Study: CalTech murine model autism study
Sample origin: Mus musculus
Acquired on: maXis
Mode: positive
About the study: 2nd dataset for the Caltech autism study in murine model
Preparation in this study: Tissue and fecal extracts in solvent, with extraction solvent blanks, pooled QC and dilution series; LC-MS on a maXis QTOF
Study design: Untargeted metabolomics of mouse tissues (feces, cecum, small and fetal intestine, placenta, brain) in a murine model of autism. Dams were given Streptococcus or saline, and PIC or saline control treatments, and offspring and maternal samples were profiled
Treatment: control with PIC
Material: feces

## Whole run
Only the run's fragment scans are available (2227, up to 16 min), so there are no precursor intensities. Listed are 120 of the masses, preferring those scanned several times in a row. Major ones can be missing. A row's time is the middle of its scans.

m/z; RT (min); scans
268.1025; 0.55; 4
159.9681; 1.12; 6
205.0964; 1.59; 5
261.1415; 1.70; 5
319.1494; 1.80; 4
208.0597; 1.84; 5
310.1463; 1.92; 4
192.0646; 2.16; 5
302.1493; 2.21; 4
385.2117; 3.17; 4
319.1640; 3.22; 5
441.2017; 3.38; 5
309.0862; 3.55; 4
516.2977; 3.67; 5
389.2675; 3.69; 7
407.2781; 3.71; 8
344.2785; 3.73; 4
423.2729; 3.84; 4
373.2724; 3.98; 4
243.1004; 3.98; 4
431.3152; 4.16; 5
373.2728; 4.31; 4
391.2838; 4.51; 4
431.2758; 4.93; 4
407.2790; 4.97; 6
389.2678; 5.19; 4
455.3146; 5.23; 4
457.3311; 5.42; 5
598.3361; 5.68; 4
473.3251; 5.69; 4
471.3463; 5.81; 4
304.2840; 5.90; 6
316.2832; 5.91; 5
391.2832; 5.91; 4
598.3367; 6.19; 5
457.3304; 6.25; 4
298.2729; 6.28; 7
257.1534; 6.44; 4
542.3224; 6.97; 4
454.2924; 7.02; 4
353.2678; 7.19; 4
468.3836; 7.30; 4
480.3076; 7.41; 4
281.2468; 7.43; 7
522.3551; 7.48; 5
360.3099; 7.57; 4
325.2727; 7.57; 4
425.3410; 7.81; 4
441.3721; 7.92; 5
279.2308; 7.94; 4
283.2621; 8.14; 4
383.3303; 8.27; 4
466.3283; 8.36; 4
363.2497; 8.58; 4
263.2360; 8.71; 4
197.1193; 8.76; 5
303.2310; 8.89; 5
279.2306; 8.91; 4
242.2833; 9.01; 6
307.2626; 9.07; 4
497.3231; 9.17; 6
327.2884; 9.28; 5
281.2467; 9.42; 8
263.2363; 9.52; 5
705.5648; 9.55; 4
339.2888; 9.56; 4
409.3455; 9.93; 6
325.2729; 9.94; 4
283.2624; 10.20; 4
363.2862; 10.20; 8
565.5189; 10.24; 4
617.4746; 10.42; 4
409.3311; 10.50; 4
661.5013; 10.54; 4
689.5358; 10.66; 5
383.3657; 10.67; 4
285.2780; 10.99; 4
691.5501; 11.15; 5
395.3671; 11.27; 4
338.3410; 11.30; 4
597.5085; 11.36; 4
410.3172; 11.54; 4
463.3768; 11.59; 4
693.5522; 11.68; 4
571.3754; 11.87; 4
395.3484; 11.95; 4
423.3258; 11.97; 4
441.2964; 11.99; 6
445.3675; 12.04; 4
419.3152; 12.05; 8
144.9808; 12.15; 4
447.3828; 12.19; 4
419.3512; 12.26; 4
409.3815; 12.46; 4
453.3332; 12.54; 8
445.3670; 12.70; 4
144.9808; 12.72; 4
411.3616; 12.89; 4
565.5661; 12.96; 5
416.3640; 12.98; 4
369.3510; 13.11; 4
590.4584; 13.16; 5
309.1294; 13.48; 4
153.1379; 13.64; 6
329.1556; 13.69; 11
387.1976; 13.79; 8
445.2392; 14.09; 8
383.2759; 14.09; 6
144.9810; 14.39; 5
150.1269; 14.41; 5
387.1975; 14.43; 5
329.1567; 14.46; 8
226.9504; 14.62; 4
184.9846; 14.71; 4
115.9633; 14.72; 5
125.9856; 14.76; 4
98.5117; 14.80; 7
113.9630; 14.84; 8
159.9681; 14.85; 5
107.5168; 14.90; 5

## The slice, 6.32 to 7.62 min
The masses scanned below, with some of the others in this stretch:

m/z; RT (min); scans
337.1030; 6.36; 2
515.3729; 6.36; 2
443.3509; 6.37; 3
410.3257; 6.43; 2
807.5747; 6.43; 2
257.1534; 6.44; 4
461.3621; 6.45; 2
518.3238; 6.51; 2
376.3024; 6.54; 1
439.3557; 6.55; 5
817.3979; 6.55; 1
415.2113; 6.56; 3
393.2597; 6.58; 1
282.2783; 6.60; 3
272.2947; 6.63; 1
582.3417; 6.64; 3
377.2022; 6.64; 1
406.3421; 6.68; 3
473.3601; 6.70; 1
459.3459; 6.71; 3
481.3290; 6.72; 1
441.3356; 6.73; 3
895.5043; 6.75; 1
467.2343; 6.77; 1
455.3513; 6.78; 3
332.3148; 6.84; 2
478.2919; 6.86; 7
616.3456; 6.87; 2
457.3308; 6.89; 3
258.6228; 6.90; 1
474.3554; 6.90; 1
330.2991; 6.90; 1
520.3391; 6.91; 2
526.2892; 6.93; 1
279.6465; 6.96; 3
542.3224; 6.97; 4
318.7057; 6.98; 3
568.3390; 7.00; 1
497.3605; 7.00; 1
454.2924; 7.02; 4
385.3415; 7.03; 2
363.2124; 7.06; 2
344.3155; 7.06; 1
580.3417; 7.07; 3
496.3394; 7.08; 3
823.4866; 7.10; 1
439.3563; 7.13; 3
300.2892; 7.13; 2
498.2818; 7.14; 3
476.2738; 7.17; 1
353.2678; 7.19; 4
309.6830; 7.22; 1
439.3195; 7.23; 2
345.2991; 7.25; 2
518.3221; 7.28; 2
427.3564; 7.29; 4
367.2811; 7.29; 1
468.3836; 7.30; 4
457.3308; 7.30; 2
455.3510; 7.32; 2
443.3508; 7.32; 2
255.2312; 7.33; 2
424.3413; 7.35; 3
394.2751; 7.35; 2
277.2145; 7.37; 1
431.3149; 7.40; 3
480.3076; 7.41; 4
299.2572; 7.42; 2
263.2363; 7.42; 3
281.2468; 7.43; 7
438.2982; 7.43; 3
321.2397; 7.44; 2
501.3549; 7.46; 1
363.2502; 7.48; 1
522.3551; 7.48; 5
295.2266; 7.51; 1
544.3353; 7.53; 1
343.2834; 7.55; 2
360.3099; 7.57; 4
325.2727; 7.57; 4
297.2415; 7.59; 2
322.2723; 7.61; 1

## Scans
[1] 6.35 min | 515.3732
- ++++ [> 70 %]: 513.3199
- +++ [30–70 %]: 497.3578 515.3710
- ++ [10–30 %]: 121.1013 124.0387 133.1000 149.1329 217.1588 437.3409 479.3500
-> Assigned ions: 497.3578 C32H49O4+, 479.3500 C32H47O3+, 437.3409 C30H45O2+, 217.1588 C15H21O+, 133.1000 C10H13+, 121.1013 C9H13+. Tentative composition C32H51O5+.

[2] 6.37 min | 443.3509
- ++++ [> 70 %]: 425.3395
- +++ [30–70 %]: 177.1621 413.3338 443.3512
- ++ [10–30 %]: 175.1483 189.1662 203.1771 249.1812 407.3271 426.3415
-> Composition C29H47O3+; not identified further. A better scan would help confirm this.

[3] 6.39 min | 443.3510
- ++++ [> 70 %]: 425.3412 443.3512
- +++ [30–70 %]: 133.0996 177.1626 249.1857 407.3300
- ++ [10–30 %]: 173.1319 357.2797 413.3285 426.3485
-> Peaks explained: 425.3412 C29H45O2+, 177.1626 C13H21+, 133.0996 C10H13+. Composition C29H47O3+; not identified further. Confidence 1.00.

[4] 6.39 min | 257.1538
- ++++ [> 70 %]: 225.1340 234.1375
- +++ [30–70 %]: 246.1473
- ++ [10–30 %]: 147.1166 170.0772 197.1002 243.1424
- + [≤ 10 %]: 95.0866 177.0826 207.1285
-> Tentative composition C17H21O2+. Possibly formed in the source. Some main peaks are unassigned, so the spectrum may be mixed.

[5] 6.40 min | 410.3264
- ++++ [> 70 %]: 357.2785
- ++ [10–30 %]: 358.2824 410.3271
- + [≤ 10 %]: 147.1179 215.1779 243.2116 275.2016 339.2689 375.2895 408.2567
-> [M+NH4]+ of C24H40O4; probably ChenoDeoxyCholic acid, CC(CCC(=O)O)C1CCC2C3C(O)CC4CC(O)CCC4(C)C3CCC12C or a near isomer. A better scan would help confirm this. Confidence 0.79.

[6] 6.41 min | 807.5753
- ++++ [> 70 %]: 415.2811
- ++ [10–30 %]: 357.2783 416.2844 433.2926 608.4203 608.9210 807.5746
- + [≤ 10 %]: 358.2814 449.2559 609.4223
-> Comes out with scan 5, and together they fit one molecule, C24H40O4, as [M+NH4]+ there and [2M+Na]+ here. That would make the ion C48H80NaO8+.

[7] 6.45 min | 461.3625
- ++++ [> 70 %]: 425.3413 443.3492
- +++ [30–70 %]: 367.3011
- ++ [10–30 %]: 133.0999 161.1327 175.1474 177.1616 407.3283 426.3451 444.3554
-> Peaks explained: 443.3492 C29H47O3+, 425.3413 C29H45O2+. C29H49O4+; most likely C29H48O4 as [M+H]+. No structure assigned. Confidence 0.83.

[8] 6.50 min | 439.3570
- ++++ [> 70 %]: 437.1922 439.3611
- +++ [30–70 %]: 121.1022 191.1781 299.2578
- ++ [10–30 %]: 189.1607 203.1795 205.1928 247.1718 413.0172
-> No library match. No formula scored well.

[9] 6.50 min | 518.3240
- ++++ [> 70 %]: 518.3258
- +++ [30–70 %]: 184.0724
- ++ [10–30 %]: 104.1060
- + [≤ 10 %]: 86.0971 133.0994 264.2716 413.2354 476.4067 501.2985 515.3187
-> Assigned ions: 184.0724 C5H15NO4P+, 104.1060 C5H14NO+. Level 3: LPC 18:3 | C26H48NO7P | [M+H]+. The chain is known only by its carbons and double bonds.

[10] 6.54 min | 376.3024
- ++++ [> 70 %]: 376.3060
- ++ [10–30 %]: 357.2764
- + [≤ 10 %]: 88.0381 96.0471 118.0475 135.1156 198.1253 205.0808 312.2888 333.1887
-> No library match. No formula scored well. Fragments with one fitting formula: 135.1156 C10H15+, 88.0381 C3H6NO2+.

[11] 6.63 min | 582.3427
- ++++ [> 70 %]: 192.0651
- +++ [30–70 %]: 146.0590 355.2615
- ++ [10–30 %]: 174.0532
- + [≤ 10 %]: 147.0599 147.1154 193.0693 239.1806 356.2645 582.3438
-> Fragment formulas: 192.0651 C10H10NO3+, 146.0590 C9H8NO+. C34H48NO7+; most likely C34H47NO7 as [M+H]+. No structure assigned. Confidence 0.93. Class: Steroids and steroid derivatives.
Chance of each structure for C34H47NO7 [M+H]+: CC(CCC(=O)O)C1CCC2C3C(O)CC4CC(OC(=O)CC5C(=O)Nc6ccccc65)CCC4(C)C3CC(O)C12C (in silico): 0.17; other: 0.83

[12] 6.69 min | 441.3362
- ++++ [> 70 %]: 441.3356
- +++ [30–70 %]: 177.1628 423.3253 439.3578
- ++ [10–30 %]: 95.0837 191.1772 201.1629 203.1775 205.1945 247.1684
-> Peaks explained: 423.3253 C29H43O2+, 177.1628 C13H21+. Composition C29H45O3+; not identified further. Confidence 0.97.

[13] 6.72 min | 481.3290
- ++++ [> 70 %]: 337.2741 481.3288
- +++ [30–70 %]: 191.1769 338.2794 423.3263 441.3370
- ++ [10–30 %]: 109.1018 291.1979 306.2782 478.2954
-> Composition C29H46NaO4+; not identified further. Another ion of the same compound would help confirm this.

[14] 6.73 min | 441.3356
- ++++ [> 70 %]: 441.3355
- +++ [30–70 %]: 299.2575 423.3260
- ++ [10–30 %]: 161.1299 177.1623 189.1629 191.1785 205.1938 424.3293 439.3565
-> Composition C29H45O3+; not identified further. Confidence 0.99.

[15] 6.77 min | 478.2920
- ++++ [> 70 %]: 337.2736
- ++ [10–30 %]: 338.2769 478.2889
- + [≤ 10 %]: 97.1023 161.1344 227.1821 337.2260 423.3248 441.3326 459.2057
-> Level 3: LPE 18:2 | C23H44NO7P | [M+H]+. Double-bond position and branching are not determined.

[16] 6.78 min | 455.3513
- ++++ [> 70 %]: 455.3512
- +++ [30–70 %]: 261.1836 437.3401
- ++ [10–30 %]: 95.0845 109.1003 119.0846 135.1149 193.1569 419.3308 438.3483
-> Assigned ions: 437.3401 C30H45O2+, 419.3308 C30H43O+, 261.1836 C17H25O2+, 193.1569 C13H21O+, 109.1003 C8H13+, 95.0845 C7H11+. Composition C30H47O3+; not identified further. Confidence 1.00. Class: Prenol lipids.

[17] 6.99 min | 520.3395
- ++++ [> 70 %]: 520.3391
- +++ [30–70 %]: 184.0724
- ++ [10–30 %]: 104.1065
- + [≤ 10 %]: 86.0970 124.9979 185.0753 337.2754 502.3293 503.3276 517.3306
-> Fragments: 502.3293 C26H49NO6P+, 184.0724 C5H15NO4P+, 104.1065 C5H14NO+. Level 3: LPC 18:2 | C26H50NO7P | [M+H]+.

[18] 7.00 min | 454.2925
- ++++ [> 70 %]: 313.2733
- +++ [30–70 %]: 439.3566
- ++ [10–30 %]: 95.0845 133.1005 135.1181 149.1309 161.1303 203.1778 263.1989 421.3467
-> Fragment formulas: 313.2733 C19H37O3+, 203.1778 C15H23+. Level 3: LPE 16:0 | C21H44NO7P | [M+H]+. The spectrum gives chain length, not branching or attachment site.

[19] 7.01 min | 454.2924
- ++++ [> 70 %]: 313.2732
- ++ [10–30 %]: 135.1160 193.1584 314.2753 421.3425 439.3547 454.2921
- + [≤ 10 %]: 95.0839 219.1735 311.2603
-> Fragment formulas: 313.2732 C19H37O3+, 219.1735 C15H23O+, 193.1584 C13H21O+, 135.1160 C10H15+. Lipid: LPE 16:0 (C21H44NO7P, [M+H]+). The spectrum gives chain length, not branching or attachment site.

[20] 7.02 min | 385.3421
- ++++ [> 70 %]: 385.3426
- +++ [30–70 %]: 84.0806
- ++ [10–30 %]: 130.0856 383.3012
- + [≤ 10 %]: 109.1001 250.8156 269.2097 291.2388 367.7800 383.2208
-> Peaks explained: 269.2097 C16H29O3+, 130.0856 C6H12NO2+, 109.1001 C8H13+, 84.0806 C5H10N+. Composition C22H45N2O3+; not identified further. Possibly formed in the source. Confidence 0.97.

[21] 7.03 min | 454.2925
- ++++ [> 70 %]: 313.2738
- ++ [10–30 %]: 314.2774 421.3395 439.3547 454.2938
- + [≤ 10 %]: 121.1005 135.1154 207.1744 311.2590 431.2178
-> Assigned ions: 313.2738 C19H37O3+, 135.1154 C10H15+, 121.1005 C9H13+. Fragments are those of a lysophosphatidylethanolamine. Mass fits LPE 16:0, C21H44NO7P, as [M+H]+.

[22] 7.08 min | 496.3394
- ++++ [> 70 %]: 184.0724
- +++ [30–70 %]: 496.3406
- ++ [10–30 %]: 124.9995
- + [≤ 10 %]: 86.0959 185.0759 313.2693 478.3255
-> Assigned ions: 184.0724 C5H15NO4P+, 124.9995 C2H6O4P+. Composition C24H51NO7P+; not identified further. Confidence 0.99. Class: Glycerophospholipids.

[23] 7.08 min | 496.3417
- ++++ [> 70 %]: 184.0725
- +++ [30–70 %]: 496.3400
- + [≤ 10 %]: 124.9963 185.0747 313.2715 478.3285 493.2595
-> Fragments: 313.2715 C19H37O3+, 184.0725 C5H15NO4P+. Composition C24H51NO7P+; not identified further. Confidence 0.99. Class: Glycerophospholipids.

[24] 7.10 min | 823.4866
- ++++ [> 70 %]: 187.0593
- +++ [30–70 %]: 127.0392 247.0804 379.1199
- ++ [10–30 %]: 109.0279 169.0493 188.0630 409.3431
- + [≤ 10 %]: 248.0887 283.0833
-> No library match. No formula scored well. Fragments with one fitting formula: 127.0392 C6H7O3+, 109.0279 C6H5O2+.

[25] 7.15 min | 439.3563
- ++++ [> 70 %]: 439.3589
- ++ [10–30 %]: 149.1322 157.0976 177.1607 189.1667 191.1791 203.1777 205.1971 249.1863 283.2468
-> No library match. No formula scored well. Fragments with one fitting formula: 149.1322 C11H17+.

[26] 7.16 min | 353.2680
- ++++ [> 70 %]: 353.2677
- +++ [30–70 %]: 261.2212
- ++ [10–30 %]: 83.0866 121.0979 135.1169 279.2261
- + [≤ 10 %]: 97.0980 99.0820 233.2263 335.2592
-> Composition C21H37O4+; not identified further.

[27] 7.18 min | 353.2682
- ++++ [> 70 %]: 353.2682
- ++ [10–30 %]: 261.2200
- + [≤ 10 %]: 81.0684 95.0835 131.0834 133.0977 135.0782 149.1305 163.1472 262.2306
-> Peaks explained: 261.2200 C18H29O+, 163.1472 C12H19+. A weak lead: MG 18:3, C21H36O4, [M+H]+.

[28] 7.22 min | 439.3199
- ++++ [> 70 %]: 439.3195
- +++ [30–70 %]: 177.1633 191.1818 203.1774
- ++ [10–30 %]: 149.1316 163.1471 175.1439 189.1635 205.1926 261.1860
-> Peaks explained: 203.1774 C15H23+, 177.1633 C13H21+. Composition C29H43O3+; not identified further. Confidence 0.93.

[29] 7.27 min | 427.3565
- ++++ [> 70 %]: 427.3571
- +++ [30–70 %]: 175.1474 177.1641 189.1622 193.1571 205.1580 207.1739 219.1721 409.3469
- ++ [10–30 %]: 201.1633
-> Assigned ions: 207.1739 C14H23O+, 205.1580 C14H21O+, 201.1633 C15H21+, 193.1571 C13H21O+, 189.1622 C14H21+, 175.1474 C13H19+. Composition C29H47O2+; not identified further. Confidence 1.00. Class: Prenol lipids.

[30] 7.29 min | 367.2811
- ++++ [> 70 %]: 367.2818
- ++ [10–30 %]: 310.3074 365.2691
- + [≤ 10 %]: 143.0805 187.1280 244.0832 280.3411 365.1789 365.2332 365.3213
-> Composition C20H40NaO4+; not identified further. Another ion of the same compound would help confirm this.

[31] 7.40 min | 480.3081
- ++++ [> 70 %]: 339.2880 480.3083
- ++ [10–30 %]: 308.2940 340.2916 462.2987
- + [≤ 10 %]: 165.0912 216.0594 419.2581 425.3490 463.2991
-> Peaks explained: 339.2880 C21H39O3+, 308.2940 C20H38NO+, 165.0912 C10H13O2+. Fragments are those of a lysophosphatidylethanolamine. Mass fits LPE 18:1, C23H46NO7P, as [M+H]+. Double-bond position and branching are not determined.

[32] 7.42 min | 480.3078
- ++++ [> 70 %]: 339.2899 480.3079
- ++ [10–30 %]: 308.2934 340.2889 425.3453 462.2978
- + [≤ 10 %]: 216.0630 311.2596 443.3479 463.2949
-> Assigned product ions: 462.2978 C23H45NO6P+, 308.2934 C20H38NO+, 216.0630 C5H15NO6P+. Fragments are those of a lysophosphatidylethanolamine. Mass fits LPE 18:1, C23H46NO7P, as [M+H]+. Double-bond position and branching are not determined.

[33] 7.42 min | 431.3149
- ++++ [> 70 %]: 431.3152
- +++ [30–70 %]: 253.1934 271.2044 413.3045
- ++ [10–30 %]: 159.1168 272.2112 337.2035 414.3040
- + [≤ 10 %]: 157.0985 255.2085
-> Assigned ions: 413.3045 C27H41O3+, 271.2044 C19H27O+, 253.1934 C19H25+. C27H43O4+; most likely C27H42O4 as [M+H]+. No structure assigned. Confidence 0.92. Class: Steroids and steroid derivatives.

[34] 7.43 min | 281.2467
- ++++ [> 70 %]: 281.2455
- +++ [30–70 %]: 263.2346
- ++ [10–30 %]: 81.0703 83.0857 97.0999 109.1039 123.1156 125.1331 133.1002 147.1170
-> Assigned product ions: 263.2346 C18H31O+, 123.1156 C9H15+, 83.0857 C6H11+. Composition C18H33O2+; not identified further. Confidence 1.00.

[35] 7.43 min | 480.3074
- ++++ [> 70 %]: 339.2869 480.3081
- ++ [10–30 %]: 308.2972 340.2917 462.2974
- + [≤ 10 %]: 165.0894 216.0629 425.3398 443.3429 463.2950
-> Fragment formulas: 462.2974 C23H45NO6P+, 339.2869 C21H39O3+, 216.0629 C5H15NO6P+, 165.0894 C10H13O2+. Fragments are those of a lysophosphatidylethanolamine. Mass fits LPE 18:1, C23H46NO7P, as [M+H]+. The chain is known only by its carbons and double bonds.

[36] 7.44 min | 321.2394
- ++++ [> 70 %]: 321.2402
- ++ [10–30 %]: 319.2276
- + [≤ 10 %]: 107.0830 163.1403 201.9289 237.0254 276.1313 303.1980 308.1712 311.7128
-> Composition C18H34NaO3+; not identified further. Another ion of the same compound would help confirm this.

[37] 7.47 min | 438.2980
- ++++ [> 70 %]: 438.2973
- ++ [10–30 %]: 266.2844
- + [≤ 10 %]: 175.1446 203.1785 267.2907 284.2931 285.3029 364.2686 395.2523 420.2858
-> Assigned ions: 420.2858 C21H43NO5P+, 395.2523 C19H40O6P+, 284.2931 C18H38NO+, 266.2844 C18H36N+, 203.1785 C15H23+. A weak lead: LPE O-16:1, C21H44NO6P, [M+H]+. Confidence 0.58.

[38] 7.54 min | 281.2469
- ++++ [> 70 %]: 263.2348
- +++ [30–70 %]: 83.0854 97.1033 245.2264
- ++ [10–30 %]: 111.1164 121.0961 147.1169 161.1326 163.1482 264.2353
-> Peaks explained: 263.2348 C18H31O+, 245.2264 C18H29+, 83.0854 C6H11+. Composition C18H33O2+; not identified further. Confidence 1.00.

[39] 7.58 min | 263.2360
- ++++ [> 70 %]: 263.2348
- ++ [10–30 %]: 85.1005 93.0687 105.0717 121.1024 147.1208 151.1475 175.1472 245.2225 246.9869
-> Assigned ions: 175.1472 C13H19+, 151.1475 C11H19+, 93.0687 C7H9+. Composition C18H31O+; not identified further.

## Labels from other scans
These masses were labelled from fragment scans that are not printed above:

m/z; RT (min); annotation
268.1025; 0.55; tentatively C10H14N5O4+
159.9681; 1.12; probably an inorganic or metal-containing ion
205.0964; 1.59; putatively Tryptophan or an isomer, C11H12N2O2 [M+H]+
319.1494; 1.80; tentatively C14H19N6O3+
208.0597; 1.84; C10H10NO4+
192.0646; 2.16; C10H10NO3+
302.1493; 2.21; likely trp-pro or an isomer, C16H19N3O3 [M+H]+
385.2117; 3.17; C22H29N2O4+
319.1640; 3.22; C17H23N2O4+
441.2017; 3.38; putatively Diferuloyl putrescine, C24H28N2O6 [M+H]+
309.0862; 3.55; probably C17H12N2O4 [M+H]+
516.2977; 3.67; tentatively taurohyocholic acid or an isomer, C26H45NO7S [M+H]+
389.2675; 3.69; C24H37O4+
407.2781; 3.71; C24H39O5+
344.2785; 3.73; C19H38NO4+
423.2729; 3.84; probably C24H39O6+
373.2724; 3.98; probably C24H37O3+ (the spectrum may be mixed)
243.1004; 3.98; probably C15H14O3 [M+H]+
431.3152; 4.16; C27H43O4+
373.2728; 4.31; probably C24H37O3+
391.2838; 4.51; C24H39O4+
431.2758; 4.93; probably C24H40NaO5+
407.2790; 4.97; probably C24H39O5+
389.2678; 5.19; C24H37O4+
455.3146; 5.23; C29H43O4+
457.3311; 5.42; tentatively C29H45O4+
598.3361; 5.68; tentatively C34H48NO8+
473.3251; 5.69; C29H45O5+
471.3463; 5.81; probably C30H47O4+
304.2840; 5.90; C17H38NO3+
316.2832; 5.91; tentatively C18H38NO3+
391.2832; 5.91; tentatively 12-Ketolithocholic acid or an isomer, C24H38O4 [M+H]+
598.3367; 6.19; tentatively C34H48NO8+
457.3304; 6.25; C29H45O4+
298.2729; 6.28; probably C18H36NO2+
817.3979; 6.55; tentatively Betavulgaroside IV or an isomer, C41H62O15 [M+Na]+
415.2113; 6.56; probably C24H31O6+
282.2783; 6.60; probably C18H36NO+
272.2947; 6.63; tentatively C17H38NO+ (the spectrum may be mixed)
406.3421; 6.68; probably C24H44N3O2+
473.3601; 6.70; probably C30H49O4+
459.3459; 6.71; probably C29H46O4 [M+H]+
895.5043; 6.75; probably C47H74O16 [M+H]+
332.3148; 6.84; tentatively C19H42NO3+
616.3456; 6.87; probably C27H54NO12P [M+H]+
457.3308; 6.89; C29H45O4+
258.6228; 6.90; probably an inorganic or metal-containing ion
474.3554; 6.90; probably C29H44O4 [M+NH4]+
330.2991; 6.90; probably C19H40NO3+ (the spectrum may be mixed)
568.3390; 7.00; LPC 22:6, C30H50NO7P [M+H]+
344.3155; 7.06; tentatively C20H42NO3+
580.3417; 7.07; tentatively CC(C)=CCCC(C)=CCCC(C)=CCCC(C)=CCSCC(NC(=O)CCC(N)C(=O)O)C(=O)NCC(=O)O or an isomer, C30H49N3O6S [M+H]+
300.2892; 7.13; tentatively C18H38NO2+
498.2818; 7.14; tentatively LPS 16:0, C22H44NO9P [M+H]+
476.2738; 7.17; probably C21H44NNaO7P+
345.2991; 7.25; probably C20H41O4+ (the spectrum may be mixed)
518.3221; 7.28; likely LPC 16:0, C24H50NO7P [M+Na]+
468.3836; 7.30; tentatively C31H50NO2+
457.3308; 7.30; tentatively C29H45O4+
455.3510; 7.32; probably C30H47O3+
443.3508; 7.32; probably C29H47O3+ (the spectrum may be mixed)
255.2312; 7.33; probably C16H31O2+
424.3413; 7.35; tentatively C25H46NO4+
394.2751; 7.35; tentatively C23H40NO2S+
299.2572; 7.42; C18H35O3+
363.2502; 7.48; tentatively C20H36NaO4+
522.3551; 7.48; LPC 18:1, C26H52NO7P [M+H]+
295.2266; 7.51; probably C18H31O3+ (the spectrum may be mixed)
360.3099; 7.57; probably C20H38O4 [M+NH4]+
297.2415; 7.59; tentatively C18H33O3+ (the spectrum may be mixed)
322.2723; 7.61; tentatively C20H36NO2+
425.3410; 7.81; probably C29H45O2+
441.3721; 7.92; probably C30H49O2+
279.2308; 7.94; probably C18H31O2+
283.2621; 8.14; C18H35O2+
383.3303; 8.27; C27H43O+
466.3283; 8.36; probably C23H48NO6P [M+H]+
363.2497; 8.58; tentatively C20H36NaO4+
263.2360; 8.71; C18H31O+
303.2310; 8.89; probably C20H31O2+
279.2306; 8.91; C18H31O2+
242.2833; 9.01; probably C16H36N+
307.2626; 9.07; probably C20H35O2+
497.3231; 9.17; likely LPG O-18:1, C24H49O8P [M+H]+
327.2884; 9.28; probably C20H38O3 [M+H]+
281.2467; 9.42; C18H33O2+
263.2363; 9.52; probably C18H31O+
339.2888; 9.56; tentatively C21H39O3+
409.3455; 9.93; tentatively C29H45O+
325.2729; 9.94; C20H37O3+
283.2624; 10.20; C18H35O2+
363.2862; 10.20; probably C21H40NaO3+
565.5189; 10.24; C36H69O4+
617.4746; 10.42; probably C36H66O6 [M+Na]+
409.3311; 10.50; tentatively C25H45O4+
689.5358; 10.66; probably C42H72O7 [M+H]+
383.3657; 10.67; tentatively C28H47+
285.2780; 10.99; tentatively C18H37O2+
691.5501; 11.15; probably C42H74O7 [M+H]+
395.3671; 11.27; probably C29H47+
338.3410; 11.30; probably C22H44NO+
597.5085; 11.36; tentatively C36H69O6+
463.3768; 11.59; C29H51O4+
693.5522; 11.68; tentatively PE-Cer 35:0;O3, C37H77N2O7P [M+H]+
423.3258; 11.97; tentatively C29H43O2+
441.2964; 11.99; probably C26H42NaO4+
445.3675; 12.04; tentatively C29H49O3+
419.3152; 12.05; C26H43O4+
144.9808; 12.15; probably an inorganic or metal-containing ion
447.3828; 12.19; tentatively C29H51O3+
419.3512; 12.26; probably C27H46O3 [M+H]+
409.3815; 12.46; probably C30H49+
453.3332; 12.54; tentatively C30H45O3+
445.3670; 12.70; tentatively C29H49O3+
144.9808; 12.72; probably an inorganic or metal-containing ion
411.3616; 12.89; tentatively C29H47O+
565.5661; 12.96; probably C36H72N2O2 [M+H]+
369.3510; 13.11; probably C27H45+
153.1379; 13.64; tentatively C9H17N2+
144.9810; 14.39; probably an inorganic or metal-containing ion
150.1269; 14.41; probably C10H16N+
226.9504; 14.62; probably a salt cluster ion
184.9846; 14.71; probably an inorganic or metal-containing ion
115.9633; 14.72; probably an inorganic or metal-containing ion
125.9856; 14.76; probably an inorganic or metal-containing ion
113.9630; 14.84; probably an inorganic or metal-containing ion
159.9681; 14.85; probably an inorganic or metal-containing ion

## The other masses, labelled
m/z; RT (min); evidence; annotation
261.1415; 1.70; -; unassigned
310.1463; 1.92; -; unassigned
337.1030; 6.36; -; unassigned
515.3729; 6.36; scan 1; tentatively C32H51O5+
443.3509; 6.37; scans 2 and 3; probably C29H47O3+
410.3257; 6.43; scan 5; likely ChenoDeoxyCholic acid or an isomer, C24H40O4 [M+NH4]+
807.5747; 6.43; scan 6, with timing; probably [2M+Na]+ of the molecule that gives 410.3257 (likely ChenoDeoxyCholic acid or an isomer)
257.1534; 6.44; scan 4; tentatively C17H21O2+ (the spectrum may be mixed)
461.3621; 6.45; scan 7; probably C29H48O4 [M+H]+
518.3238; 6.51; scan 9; LPC 18:3, C26H48NO7P [M+H]+
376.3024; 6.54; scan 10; unassigned
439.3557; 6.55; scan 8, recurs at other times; unassigned (perhaps background, or a peak's tail)
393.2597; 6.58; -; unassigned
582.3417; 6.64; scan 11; probably C34H47NO7 [M+H]+
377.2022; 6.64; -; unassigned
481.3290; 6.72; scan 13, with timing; probably [M+Na]+ of the molecule that gives 459.3459 (C29H46O4)
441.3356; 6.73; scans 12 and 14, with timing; probably [M+H-H2O]+ of the molecule that gives 459.3459 (C29H46O4)
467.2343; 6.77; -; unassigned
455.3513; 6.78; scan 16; C30H47O3+
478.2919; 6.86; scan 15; LPE 18:2, C23H44NO7P [M+H]+
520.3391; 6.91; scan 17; LPC 18:2, C26H50NO7P [M+H]+
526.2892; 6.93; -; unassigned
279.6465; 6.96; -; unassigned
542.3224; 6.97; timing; probably [M+Na]+ of the molecule that gives 520.3391 (LPC 18:2)
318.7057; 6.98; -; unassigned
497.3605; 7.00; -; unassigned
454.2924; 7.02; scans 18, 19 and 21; LPE 16:0, C21H44NO7P [M+H]+
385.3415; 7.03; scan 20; C22H45N2O3+
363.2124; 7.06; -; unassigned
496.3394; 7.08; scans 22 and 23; C24H51NO7P+
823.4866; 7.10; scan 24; unassigned
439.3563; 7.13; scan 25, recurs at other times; unassigned (perhaps background, or a peak's tail)
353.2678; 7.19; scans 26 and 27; tentatively MG 18:3, C21H36O4 [M+H]+
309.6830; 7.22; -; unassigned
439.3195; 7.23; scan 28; C29H43O3+
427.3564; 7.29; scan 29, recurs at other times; C29H47O2+ (perhaps background, or a peak's tail)
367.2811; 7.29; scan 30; probably C20H40NaO4+
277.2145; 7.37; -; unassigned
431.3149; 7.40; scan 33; probably C27H42O4 [M+H]+
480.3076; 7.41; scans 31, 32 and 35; LPE 18:1, C23H46NO7P [M+H]+
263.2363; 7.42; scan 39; probably C18H31O+
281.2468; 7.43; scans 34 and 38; C18H33O2+
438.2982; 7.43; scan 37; tentatively LPE O-16:1, C21H44NO6P [M+H]+
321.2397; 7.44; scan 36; probably C18H34NaO3+
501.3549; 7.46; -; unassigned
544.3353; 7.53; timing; probably [M+Na]+ of the molecule that gives 522.3551 (LPC 18:1)
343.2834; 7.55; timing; probably [M+H]+ of the molecule that gives 360.3099 (C20H38O4)
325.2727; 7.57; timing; probably [M+H-H2O]+ of the molecule that gives 360.3099 (C20H38O4)
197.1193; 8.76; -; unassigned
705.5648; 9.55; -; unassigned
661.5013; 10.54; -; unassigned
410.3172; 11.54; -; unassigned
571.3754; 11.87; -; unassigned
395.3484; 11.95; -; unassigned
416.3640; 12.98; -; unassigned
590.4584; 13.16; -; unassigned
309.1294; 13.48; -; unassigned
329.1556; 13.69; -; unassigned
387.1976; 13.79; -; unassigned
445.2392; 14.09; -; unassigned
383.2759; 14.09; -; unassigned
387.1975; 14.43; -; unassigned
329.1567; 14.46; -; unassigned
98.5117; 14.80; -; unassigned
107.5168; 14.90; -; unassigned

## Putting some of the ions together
- At 6.43 min, 2 masses probably come from one molecule, likely ChenoDeoxyCholic acid or an isomer (C24H40O4): 410.3257 [M+NH4]+ and 807.5747 [2M+Na]+.
- At 6.71 min, 3 masses probably come from one molecule, C29H46O4: 459.3459 [M+H]+, 481.3290 [M+Na]+ and 441.3356 [M+H-H2O]+.
- At 6.91 min, 2 masses probably come from one molecule, LPC 18:2 (C26H50NO7P): 520.3391 [M+H]+ and 542.3224 [M+Na]+.
- At 7.48 min, 2 masses probably come from one molecule, LPC 18:1 (C26H52NO7P): 522.3551 [M+H]+ and 544.3353 [M+Na]+.
- At 7.57 min, 3 masses probably come from one molecule, C20H38O4: 360.3099 [M+NH4]+, 343.2834 [M+H]+ and 325.2727 [M+H-H2O]+.